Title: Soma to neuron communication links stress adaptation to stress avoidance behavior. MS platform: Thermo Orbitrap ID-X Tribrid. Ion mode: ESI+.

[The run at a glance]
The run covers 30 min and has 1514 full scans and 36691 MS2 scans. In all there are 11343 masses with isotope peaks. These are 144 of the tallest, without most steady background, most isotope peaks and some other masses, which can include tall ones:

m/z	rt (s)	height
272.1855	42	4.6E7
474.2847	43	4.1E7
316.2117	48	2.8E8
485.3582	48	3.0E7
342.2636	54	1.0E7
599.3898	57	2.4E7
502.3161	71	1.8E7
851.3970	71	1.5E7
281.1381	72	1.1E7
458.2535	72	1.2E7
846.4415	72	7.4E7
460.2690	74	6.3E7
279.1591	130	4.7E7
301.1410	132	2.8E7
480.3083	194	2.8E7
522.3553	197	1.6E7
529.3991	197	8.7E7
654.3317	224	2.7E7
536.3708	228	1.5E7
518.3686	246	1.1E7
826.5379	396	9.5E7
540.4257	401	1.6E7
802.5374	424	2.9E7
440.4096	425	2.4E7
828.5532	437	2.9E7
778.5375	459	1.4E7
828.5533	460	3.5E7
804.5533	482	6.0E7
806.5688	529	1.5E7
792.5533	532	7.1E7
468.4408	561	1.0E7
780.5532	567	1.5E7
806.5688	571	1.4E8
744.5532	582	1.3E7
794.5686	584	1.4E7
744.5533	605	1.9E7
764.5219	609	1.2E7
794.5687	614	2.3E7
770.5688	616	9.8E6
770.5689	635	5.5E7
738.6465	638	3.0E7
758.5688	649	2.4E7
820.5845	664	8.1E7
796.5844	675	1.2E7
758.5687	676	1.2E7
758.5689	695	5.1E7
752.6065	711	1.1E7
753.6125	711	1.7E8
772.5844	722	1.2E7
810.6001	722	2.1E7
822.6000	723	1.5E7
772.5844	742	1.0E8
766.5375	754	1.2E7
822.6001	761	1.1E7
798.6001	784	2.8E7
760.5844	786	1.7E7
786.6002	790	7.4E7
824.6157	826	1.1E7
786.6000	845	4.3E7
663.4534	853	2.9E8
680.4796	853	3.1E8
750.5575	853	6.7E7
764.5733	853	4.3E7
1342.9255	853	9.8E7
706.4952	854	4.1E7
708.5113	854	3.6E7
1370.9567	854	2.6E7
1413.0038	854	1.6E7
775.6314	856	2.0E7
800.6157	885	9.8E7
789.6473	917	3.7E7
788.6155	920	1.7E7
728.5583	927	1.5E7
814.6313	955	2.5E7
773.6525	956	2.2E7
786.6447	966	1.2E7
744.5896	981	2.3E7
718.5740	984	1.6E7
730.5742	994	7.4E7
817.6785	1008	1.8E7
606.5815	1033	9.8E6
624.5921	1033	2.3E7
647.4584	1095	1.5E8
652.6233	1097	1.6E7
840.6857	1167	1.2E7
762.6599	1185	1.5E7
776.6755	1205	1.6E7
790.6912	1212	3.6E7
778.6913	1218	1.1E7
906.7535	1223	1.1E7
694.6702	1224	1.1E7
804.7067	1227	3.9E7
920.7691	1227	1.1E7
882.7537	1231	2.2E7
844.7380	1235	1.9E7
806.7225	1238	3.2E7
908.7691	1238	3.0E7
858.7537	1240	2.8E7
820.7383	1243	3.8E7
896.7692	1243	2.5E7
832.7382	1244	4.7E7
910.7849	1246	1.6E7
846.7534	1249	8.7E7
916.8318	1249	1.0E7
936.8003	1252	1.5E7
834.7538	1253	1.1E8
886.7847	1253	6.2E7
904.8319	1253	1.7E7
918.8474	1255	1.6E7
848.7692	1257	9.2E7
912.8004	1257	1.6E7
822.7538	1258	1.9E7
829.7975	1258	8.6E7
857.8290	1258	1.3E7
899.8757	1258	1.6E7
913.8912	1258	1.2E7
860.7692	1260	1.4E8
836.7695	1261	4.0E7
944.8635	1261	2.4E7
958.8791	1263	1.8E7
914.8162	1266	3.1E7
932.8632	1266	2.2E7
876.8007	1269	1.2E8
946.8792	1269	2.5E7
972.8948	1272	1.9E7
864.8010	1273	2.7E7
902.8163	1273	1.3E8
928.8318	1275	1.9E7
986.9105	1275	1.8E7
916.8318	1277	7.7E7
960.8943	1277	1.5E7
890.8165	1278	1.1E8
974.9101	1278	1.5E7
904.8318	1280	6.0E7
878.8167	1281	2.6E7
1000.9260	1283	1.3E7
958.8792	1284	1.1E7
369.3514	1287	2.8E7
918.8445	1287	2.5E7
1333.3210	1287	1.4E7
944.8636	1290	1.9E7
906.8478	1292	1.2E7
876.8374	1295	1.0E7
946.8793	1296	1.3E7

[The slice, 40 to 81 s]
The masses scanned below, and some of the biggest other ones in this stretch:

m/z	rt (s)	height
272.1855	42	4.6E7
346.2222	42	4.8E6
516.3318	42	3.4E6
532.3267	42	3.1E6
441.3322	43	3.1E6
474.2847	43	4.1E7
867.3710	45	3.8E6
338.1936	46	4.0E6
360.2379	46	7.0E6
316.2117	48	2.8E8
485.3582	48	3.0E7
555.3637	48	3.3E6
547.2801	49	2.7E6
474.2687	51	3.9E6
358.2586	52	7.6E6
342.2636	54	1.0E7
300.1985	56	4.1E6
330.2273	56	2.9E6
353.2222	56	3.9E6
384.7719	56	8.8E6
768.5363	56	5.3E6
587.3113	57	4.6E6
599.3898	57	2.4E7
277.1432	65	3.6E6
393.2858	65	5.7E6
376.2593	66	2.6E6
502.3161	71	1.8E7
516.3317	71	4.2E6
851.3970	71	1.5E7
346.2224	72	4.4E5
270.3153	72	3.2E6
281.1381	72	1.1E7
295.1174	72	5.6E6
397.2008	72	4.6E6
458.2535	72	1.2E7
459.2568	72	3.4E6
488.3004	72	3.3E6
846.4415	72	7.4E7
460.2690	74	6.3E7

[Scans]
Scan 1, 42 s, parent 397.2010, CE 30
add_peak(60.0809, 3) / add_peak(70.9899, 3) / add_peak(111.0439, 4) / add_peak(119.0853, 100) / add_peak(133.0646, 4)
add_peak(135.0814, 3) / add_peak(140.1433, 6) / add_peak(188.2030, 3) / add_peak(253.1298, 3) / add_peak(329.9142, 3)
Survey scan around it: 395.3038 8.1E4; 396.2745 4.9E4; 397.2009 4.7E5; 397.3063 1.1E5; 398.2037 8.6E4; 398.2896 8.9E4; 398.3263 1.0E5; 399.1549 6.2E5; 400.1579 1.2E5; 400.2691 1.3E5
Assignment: Composition C24H29O5+; not identified further.
Candidates for C24H30O6 [M+H-H2O]+, with the chance of each:
- Dimethyldibenzylidene sorbitol, Cc1ccc(C2OC3COC(c4ccc(C)c(C)c4)OC3C(C(O)CO)O2)cc1C (0.21)
- Cc1ccc(C)c(C2OC3COC(c4cc(C)ccc4C)OC3C(C(O)CO)O2)c1 (0.07)
- not listed (0.72)
Annotated peaks:
- 133.0646 C9H9O+
- 119.0853 C9H11+

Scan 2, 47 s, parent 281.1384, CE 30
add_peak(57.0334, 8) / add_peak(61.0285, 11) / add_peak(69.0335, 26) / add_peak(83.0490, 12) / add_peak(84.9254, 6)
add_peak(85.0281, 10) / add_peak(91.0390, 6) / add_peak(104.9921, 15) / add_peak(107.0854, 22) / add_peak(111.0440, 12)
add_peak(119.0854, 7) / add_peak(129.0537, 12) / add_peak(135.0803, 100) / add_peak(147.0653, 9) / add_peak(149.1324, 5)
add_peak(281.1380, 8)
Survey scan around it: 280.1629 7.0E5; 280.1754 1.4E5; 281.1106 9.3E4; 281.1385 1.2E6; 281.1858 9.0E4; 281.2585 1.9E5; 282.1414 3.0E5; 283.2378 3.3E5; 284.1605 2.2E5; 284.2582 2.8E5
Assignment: Composition C15H21O5+; not identified further.
Candidates for C15H22O6 [M+H-H2O]+, with the chance of each:
- Cc1ccc(C2OC(CO)C(O)C(C(O)CO)O2)cc1C (0.27)
- Cc1ccc(C2OCC(O)C(C(O)C(O)CO)O2)cc1C (0.09)
- Cc1ccc(C2OCC(O)C(C(O)C(O)CO)O2)c(C)c1 (0.07)
- not listed (0.57)
Annotated peaks:
- 281.1380 C15H21O5+ (precursor)
- 149.1324 C11H17+
- 147.0653 C6H11O4+
- 135.0803 C9H11O+
- 129.0537 C6H9O3+
- 119.0854 C9H11+
- 111.0440 C6H7O2+
- 107.0854 C8H11+
- 91.0390 C3H7O3+
- 85.0281 C4H5O2+
- 83.0490 C5H7O+
- 69.0335 C4H5O+
- 61.0285 C2H5O2+
- 57.0334 C3H5O+

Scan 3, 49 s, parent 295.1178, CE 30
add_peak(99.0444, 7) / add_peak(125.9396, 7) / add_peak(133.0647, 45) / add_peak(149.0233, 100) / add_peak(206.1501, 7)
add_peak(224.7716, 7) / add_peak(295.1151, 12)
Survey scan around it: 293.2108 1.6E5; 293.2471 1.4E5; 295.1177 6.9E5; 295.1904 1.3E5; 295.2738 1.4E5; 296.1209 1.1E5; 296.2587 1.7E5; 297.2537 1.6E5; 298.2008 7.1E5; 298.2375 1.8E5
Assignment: Composition C15H19O6+; not identified further.
Annotated peaks:
- 295.1151 C15H19O6+ (precursor)
- 149.0233 C8H5O3+
- 133.0647 C9H9O+
- 99.0444 C5H7O2+

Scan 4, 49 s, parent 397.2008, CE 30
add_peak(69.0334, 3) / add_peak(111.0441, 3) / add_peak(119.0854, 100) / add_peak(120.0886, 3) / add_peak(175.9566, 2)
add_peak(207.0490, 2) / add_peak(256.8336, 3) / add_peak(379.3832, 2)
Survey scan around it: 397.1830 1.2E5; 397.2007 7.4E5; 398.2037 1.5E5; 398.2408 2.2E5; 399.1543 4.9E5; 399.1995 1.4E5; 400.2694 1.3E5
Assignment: Composition C24H29O5+; not identified further.
Candidates for C24H30O6 [M+H-H2O]+, with the chance of each:
- Dimethyldibenzylidene sorbitol, Cc1ccc(C2OC3COC(c4ccc(C)c(C)c4)OC3C(C(O)CO)O2)cc1C (0.21)
- Cc1ccc(C)c(C2OC3COC(c4cc(C)ccc4C)OC3C(C(O)CO)O2)c1 (0.07)
- not listed (0.72)
Annotated peaks:
- 119.0854 C9H11+

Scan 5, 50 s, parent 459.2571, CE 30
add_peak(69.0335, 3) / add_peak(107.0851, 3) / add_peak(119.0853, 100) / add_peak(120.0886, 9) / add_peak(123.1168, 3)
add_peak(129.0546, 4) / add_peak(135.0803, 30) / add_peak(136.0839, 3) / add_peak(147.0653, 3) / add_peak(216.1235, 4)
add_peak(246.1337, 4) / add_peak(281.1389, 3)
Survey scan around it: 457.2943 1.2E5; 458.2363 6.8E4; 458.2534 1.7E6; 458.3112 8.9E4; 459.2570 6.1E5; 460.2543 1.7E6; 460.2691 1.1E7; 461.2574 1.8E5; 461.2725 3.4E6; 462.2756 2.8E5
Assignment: Low-mass fragments fit 135.0803 C9H11O+, 119.0853 C9H11+.

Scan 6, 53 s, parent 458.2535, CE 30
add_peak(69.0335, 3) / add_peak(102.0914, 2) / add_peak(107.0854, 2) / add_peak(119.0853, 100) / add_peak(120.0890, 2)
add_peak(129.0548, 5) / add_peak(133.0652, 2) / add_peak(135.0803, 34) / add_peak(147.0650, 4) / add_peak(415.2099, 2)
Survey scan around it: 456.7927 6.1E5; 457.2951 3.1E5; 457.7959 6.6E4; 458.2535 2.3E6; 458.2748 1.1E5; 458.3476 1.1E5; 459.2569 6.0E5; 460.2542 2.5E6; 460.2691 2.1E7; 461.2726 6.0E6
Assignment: Ranked ion formulas (unconfirmed): C26H36NO6+, score 0.90. Assuming C26H36NO6+: peaks explained: 135.0803 C9H11O+, 129.0548 C6H9O3+, 119.0853 C9H11+.

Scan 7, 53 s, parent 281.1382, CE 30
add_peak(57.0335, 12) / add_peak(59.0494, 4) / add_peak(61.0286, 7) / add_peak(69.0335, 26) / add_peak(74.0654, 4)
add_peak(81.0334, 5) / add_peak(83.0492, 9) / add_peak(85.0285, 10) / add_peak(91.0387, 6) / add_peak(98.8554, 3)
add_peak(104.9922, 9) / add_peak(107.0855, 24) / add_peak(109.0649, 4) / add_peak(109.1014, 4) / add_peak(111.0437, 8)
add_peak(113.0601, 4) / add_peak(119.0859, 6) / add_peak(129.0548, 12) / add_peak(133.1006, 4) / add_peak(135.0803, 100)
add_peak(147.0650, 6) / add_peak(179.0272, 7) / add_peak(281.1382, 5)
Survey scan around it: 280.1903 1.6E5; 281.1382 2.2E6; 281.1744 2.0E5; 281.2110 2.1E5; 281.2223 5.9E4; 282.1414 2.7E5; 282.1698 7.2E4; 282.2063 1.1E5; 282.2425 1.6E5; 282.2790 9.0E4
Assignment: Composition C15H21O5+; not identified further.
Candidates for C15H22O6 [M+H-H2O]+, with the chance of each:
- Cc1ccc(C2OC(CO)C(O)C(C(O)CO)O2)cc1C (0.27)
- Cc1ccc(C2OCC(O)C(C(O)C(O)CO)O2)cc1C (0.09)
- Cc1ccc(C2OCC(O)C(C(O)C(O)CO)O2)c(C)c1 (0.07)
- not listed (0.57)
Annotated peaks:
- 281.1382 C15H21O5+ (precursor)
- 147.0650 C6H11O4+
- 135.0803 C9H11O+
- 133.1006 C10H13+
- 129.0548 C6H9O3+
- 119.0859 C9H11+
- 111.0437 C6H7O2+
- 109.1014 C8H13+
- 109.0649 C7H9O+
- 107.0855 C8H11+
- 91.0387 C3H7O3+
- 85.0285 C4H5O2+
- 83.0492 C5H7O+
- 81.0334 C5H5O+
- 69.0335 C4H5O+
- 61.0286 C2H5O2+
- 59.0494 C3H7O+
- 57.0335 C3H5O+

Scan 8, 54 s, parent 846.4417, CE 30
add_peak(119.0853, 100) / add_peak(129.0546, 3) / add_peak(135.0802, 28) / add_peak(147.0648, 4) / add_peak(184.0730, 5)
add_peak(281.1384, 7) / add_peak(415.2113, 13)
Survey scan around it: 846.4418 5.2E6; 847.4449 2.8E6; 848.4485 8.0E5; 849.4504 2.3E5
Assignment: Best ion formula, uncertain: C48H64NO12+. Another ion of the same compound would help confirm this.
Annotated peaks:
- 415.2113 C24H31O6+
- 281.1384 C15H21O5+
- 135.0802 C9H11O+
- 119.0853 C9H11+

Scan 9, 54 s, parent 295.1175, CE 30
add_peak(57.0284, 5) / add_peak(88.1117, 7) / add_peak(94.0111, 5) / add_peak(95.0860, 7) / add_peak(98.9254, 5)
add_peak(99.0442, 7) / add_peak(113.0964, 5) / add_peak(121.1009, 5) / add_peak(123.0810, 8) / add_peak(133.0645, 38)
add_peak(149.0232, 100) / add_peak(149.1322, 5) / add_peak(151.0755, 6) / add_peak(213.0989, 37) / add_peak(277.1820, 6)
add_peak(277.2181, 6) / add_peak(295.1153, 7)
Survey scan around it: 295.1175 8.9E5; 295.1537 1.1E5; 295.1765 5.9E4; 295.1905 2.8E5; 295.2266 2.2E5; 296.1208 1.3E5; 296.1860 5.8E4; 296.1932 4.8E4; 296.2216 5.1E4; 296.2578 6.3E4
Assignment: Best ion formula, uncertain: C15H19O6+. This scan alone may not settle the call.
Annotated peaks:
- 295.1153 C15H19O6+ (precursor)
- 151.0755 C9H11O2+
- 149.1322 C11H17+
- 149.0232 C8H5O3+
- 133.0645 C9H9O+
- 123.0810 C8H11O+
- 121.1009 C9H13+
- 113.0964 C7H13O+
- 99.0442 C5H7O2+
- 95.0860 C7H11+

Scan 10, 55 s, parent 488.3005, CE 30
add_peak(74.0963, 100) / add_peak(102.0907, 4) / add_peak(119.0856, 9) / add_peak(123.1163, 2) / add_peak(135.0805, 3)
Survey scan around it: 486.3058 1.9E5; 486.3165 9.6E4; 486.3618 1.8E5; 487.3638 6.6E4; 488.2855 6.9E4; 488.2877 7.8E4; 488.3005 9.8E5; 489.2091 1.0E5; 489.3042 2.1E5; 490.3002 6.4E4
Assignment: Best ion formula, uncertain: C28H42NO6+. This scan alone may not settle the call.
Annotated peaks:
- 119.0856 C9H11+
- 74.0963 C4H12N+

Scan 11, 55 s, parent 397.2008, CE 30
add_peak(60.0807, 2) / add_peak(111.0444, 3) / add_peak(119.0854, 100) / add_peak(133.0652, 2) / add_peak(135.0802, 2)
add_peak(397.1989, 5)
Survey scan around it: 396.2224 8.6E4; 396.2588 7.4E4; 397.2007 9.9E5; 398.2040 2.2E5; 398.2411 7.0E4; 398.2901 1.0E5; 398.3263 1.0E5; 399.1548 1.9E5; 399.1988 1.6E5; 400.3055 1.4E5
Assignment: Composition C24H29O5+; not identified further.
Candidates for C24H30O6 [M+H-H2O]+, with the chance of each:
- Dimethyldibenzylidene sorbitol, Cc1ccc(C2OC3COC(c4ccc(C)c(C)c4)OC3C(C(O)CO)O2)cc1C (0.21)
- Cc1ccc(C)c(C2OC3COC(c4cc(C)ccc4C)OC3C(C(O)CO)O2)c1 (0.07)
- not listed (0.72)
Annotated peaks:
- 397.1989 C24H29O5+ (precursor)
- 119.0854 C9H11+

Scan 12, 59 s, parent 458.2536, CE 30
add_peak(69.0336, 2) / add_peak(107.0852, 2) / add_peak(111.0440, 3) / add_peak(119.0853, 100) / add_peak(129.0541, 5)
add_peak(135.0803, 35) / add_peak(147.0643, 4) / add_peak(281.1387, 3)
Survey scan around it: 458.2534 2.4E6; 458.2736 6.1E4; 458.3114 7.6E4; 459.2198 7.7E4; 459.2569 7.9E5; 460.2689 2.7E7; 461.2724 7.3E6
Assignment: The ion is best explained as C26H36NO6+.
Annotated peaks:
- 147.0643 C6H11O4+
- 135.0803 C9H11O+
- 129.0541 C6H9O3+
- 119.0853 C9H11+

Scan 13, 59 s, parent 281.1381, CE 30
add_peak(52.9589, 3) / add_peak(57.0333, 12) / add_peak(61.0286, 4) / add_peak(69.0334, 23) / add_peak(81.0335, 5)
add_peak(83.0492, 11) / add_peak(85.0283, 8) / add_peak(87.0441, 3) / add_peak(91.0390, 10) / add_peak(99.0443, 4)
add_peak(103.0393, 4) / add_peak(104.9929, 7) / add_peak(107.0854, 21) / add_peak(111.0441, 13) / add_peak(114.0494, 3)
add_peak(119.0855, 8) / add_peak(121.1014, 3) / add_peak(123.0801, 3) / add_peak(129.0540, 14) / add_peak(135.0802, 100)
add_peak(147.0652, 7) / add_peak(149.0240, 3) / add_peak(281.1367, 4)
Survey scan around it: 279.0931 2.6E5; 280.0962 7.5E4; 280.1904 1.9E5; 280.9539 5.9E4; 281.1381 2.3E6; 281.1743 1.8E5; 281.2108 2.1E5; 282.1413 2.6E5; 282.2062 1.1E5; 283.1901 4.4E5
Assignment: Composition C15H21O5+; not identified further.
Candidates for C15H22O6 [M+H-H2O]+, with the chance of each:
- Cc1ccc(C2OC(CO)C(O)C(C(O)CO)O2)cc1C (0.27)
- Cc1ccc(C2OCC(O)C(C(O)C(O)CO)O2)cc1C (0.09)
- Cc1ccc(C2OCC(O)C(C(O)C(O)CO)O2)c(C)c1 (0.07)
- not listed (0.57)
Annotated peaks:
- 281.1367 C15H21O5+ (precursor)
- 147.0652 C6H11O4+
- 135.0802 C9H11O+
- 129.0540 C6H9O3+
- 119.0855 C9H11+
- 111.0441 C6H7O2+
- 107.0854 C8H11+
- 103.0393 C4H7O3+
- 91.0390 C3H7O3+
- 85.0283 C4H5O2+
- 83.0492 C5H7O+
- 81.0335 C5H5O+
- 69.0334 C4H5O+
- 57.0333 C3H5O+

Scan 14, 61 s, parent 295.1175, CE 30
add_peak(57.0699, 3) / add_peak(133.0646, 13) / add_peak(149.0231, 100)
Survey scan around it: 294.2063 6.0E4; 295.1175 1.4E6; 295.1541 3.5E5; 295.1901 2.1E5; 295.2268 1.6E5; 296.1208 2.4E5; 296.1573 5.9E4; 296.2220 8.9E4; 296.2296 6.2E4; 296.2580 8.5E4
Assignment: Best ion formula, uncertain: C15H19O6+.
Annotated peaks:
- 149.0231 C8H5O3+
- 133.0646 C9H9O+

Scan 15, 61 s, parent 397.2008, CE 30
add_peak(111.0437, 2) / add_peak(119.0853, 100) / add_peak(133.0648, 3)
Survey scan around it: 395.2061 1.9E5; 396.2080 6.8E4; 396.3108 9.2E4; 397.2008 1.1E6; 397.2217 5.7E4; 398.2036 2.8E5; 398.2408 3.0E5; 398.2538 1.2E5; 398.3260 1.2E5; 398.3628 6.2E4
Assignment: Composition C24H29O5+; not identified further.
Annotated peaks:
- 119.0853 C9H11+

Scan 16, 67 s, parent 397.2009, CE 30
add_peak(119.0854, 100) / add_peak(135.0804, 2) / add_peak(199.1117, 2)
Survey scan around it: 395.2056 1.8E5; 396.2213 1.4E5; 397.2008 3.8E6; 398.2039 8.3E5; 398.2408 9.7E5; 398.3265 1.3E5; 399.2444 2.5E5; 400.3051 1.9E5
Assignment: Composition C24H29O5+; not identified further.
Annotated peaks:
- 119.0854 C9H11+

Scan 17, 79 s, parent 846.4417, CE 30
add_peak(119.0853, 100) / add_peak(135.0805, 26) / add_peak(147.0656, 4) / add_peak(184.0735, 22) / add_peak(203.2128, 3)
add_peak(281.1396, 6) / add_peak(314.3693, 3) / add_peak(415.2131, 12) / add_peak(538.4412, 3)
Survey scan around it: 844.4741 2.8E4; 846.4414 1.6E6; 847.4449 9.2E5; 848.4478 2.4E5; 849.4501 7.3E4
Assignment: Best ion formula, uncertain: C48H64NO12+. Another ion of the same compound would help confirm this.
Annotated peaks:
- 415.2131 C27H29NO3+•
- 135.0805 C9H11O+
- 119.0853 C9H11+

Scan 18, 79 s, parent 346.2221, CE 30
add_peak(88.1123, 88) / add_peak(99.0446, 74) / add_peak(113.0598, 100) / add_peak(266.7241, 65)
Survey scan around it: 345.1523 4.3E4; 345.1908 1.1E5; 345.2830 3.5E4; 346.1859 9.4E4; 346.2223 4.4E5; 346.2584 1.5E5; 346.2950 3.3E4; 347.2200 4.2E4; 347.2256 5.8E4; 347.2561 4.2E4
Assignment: Best ion formula, uncertain: C17H32NO6+.
Annotated peaks:
- 113.0598 C6H9O2+
- 99.0446 C5H7O2+
- 88.1123 C5H14N+

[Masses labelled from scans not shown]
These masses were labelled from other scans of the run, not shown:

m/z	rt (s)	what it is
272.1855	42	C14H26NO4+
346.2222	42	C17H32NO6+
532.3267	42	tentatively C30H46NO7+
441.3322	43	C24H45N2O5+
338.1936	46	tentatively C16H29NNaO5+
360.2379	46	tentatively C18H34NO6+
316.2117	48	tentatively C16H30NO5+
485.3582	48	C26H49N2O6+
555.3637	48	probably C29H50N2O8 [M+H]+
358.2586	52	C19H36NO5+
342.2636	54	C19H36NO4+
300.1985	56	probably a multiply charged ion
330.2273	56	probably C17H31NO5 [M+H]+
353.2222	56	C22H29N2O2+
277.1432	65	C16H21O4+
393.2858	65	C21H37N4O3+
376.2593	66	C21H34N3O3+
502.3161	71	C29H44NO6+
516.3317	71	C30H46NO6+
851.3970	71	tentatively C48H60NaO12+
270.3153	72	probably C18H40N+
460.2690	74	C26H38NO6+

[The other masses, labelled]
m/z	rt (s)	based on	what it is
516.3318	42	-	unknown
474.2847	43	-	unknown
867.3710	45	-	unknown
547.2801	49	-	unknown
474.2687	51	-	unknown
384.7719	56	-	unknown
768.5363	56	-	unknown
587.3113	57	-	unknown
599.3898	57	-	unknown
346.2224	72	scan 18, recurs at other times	tentatively C17H32NO6+ (perhaps background, or a peak's tail)
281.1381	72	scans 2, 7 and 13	C15H21O5+
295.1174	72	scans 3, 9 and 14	C15H19O6+
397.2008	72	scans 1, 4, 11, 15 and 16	C24H29O5+
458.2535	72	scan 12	C26H36NO6+
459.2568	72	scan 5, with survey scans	probably an isotope peak of 458.2535
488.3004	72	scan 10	tentatively C28H42NO6+
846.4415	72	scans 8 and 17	tentatively C48H64NO12+